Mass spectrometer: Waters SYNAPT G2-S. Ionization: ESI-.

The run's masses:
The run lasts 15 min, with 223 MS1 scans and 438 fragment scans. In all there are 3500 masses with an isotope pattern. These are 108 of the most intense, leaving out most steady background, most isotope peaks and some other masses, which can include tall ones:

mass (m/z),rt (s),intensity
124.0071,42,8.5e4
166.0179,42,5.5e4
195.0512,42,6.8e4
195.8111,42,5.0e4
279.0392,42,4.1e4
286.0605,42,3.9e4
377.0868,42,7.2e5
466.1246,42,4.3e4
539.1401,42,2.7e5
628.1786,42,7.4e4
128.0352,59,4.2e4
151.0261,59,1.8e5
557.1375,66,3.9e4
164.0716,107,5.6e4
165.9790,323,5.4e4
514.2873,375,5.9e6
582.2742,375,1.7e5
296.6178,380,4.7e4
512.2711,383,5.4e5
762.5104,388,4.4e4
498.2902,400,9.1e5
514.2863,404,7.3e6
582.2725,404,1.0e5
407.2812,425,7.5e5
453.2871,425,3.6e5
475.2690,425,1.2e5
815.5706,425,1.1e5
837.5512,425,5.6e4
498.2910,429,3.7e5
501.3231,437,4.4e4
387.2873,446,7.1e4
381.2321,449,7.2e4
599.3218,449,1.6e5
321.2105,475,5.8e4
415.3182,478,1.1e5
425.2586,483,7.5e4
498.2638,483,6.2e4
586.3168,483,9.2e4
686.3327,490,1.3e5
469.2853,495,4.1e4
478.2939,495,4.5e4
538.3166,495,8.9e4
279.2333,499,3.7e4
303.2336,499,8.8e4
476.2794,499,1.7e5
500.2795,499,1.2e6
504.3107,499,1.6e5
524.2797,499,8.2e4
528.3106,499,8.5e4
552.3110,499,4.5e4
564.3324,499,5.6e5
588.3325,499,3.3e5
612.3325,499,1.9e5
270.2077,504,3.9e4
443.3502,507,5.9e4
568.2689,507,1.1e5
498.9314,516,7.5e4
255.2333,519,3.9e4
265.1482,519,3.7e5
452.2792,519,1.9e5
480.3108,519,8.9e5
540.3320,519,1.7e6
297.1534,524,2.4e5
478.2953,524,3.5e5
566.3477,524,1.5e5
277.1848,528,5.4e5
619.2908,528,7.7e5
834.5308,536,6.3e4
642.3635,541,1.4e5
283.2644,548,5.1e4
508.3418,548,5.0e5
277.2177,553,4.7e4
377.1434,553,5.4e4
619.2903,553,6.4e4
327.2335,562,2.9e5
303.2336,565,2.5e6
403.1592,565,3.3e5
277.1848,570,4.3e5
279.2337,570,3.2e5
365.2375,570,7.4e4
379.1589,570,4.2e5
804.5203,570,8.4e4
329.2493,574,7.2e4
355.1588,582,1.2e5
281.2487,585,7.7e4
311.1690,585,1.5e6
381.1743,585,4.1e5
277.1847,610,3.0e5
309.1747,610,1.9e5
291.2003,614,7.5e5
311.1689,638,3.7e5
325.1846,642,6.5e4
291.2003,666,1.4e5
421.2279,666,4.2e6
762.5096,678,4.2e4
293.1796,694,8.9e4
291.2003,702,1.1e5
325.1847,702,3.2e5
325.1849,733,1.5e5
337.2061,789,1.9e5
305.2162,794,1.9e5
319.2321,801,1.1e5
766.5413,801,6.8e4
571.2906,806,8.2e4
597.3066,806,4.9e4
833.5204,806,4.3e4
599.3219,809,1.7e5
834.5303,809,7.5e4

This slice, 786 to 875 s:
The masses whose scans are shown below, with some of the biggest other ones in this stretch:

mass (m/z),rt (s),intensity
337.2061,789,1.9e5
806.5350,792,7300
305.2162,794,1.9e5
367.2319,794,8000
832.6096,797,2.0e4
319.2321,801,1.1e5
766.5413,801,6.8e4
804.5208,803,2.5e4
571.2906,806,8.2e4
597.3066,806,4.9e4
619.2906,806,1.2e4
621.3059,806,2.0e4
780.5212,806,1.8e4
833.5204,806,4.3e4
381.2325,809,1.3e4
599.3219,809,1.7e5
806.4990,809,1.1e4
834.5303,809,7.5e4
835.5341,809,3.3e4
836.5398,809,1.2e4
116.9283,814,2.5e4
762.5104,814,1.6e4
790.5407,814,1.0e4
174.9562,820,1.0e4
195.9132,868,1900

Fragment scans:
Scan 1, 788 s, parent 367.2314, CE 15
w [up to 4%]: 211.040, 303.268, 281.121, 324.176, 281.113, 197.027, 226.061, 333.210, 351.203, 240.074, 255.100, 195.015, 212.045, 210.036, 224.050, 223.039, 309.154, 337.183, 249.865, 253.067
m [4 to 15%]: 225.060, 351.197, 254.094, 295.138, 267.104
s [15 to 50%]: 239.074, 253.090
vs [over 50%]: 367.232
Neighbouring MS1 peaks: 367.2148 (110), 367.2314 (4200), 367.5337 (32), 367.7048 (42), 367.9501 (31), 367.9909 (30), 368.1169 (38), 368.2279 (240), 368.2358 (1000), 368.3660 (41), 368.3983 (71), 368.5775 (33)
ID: Ion formula probably C21H35O3S-. Estimated probability 0.54.
Annotated peaks:
m/z 197.027 C9H9O3S-
m/z 225.060 C11H13O3S-
m/z 239.074 C12H15O3S-
m/z 281.121 C15H21O3S- (C6H14 lost)
m/z 295.138 C16H23O3S- (C5H12 lost)
m/z 309.154 C17H25O3S- (C4H10 lost)
m/z 337.183 C19H29O3S- (C2H6 lost)
m/z 367.232 C21H35O3S- (precursor)
Possible structures for C21H36O3S [M-H]- (probability):
0.15 4-pentadecan-8-ylbenzenesulfonic acid, CCCCCCCC(CCCCCCC)c1ccc(S(=O)(=O)O)cc1
0.05 4-pentadecan-5-ylbenzenesulfonic acid, CCCCCCCCCCC(CCCC)c1ccc(S(=O)(=O)O)cc1
0.05 4-pentadecylbenzenesulfonic acid, CCCCCCCCCCCCCCCc1ccc(S(=O)(=O)O)cc1
0.03 3-dodecyl-2-propan-2-ylbenzenesulfonic acid, CCCCCCCCCCCCc1cccc(S(=O)(=O)O)c1C(C)C
0.03 2-methyl-5-tetradecan-7-ylbenzenesulfonic acid, CCCCCCCC(CCCCCC)c1ccc(C)c(S(=O)(=O)O)c1
0.69 something else

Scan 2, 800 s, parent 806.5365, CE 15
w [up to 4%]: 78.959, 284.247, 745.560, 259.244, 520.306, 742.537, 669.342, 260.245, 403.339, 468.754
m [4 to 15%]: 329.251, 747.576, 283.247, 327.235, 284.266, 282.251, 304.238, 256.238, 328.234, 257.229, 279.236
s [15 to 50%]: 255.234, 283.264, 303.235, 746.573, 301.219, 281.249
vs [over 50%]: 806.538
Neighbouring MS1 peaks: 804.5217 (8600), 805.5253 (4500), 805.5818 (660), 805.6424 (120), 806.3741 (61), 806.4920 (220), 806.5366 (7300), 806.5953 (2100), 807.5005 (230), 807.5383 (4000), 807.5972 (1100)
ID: Ion formula probably C45H77NO9P-. Estimated probability 0.61. Likely class: Glycerophospholipids.
Annotated peaks:
m/z 78.959 O3P-
m/z 255.234 C16H31O2-
m/z 259.244 C19H31-
m/z 281.249 C18H33O2-
m/z 283.264 C18H35O2-
m/z 301.219 C20H29O2-
m/z 520.306 C25H47NO8P-
m/z 806.538 C45H77NO9P- (precursor)
Possible structures for C45H78NO9P [M-H]- (probability):
0.20 CCCC=CCC=CCC=CCC=CCC=CCCC(=O)OC(COC(=O)CCCCCCCCCCCCCCCCC)COP(=O)(O)OCC(N)C(C)=O
0.05 CCCCCC=CCC=CCC=CCCCCC(=O)NCCOP(=O)(O)OCC(COC(=O)CCC)OC(=O)CCCCCCCC=CC=CCCCCCC
0.03 CCCCCC=CCC=CCC=CCCCCC(=O)NCCOP(=O)(O)OCC(COC(=O)CCCCCCCC=CC=CCCCCCC)OC(=O)CCC
0.72 something else

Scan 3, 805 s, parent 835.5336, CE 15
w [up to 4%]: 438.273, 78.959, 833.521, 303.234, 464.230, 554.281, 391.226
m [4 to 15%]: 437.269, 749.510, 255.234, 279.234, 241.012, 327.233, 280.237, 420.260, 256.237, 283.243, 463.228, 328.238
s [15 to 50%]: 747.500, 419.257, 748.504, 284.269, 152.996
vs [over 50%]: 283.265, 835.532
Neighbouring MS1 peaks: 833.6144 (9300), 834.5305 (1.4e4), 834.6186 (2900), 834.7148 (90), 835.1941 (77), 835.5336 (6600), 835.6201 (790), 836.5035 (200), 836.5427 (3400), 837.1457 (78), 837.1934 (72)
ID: Ion formula C46H77NO10P-; adduct and structure open. Estimated probability 0.97. Likely class: Glycerophospholipids. The selected precursor is its M+1 isotope peak.

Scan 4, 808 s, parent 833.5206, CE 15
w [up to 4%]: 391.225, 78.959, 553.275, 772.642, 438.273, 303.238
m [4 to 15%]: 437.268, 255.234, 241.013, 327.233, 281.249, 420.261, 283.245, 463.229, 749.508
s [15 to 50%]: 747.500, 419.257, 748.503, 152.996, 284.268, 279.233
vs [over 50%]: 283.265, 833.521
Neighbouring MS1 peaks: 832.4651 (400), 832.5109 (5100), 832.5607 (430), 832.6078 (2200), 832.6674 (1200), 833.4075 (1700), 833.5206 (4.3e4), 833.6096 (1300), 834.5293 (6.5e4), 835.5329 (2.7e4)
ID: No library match. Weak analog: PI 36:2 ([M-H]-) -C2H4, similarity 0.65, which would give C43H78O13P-. No confident formula.

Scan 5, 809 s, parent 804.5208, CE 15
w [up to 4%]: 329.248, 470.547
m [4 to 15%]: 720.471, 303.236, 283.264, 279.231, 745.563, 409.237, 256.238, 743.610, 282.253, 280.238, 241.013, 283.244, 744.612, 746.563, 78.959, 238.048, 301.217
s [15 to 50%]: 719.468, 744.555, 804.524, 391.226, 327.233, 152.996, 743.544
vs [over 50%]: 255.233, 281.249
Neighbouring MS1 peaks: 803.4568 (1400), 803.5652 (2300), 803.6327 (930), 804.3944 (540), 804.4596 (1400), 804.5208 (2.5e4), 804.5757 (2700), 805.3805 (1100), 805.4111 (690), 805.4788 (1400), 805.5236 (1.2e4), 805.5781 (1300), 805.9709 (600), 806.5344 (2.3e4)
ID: Ion formula probably C45H75NO9P-. Estimated probability 0.73. Likely class: Glycerophospholipids.
Annotated peaks:
m/z 78.959 O3P-
m/z 152.996 C3H6O5P-
m/z 238.048 C7H13NO6P-
m/z 255.233 C16H31O2-
m/z 281.249 C18H33O2-
m/z 283.244 C21H31-
m/z 283.264 C18H35O2-
m/z 301.217 C20H29O2-
m/z 327.233 C22H31O2-
m/z 391.226 C19H36O6P-
m/z 409.237 C19H38O7P-
m/z 719.468 C41H68O8P- (C4H7NO lost)
m/z 804.524 C45H75NO9P- (precursor)
Possible structures for C45H76NO9P [M-H]- (probability):
0.28 CCC=CCC=CCC=CCC=CCC=CCC=CCCC(=O)OC(COC(=O)CCCCCCCCCCCCCCC)COP(=O)(O)OCC(N)C(C)=O
0.08 CCC=CCC=CCC=CCC=CCC=CCC=CCCC(=O)OC(COC(=O)CCCCCCCCCCCCCCC)COP(=O)(O)OCCNC(C)=O (in silico)
0.64 something else

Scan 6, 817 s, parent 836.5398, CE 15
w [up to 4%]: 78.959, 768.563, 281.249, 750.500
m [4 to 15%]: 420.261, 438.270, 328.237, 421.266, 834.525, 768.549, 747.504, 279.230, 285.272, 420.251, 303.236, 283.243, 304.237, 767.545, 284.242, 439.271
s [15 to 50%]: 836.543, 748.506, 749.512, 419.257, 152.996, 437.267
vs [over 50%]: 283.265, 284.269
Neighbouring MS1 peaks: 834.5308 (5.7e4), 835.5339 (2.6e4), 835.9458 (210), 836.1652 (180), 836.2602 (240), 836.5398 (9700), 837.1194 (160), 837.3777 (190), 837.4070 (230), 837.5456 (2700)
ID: Ion formula probably C46H77NO10P-. The selected precursor is its M+2 isotope peak. Estimated probability 0.73.

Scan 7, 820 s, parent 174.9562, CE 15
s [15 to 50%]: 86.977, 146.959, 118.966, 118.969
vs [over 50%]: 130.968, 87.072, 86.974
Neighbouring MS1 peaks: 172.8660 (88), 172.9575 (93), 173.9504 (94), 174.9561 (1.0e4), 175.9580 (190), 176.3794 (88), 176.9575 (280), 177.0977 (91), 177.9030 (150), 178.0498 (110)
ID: Likely inorganic or metal-containing ion. This scan alone may not settle the call. Estimated probability 0.78.

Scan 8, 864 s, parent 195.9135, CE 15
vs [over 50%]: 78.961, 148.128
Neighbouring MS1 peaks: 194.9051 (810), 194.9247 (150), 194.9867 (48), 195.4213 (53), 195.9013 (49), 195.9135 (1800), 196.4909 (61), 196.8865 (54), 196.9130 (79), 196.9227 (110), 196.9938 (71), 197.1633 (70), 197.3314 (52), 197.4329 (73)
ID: Likely inorganic or metal-containing ion. This scan alone may not settle the call. Estimated probability 0.78.

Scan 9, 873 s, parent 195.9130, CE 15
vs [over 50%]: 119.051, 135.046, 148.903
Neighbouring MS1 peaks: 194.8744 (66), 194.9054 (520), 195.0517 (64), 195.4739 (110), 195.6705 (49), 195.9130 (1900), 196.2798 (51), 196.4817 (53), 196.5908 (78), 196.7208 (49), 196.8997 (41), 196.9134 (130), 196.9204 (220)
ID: Likely inorganic or metal-containing ion. This scan alone may not settle the call. Estimated probability 0.78.

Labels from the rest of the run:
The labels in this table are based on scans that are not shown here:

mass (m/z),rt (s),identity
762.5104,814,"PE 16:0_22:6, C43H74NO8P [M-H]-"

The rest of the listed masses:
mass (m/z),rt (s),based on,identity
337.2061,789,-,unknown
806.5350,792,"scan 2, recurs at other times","tentatively C45H77NO9P- (perhaps background, or a peak's tail)"
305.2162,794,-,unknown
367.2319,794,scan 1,tentatively C21H35O3S-
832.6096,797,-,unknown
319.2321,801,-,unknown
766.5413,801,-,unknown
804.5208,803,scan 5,tentatively C45H75NO9P-
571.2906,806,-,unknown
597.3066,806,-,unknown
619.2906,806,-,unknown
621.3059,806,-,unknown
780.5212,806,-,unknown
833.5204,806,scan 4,unknown
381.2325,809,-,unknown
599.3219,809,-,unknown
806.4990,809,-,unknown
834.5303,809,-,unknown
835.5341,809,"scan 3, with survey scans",probably an isotope peak of 834.5303
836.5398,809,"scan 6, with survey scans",probably an isotope peak of 834.5303
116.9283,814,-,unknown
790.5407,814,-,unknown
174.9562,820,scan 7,probably an inorganic or metal-containing ion
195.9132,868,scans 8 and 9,probably an inorganic or metal-containing ion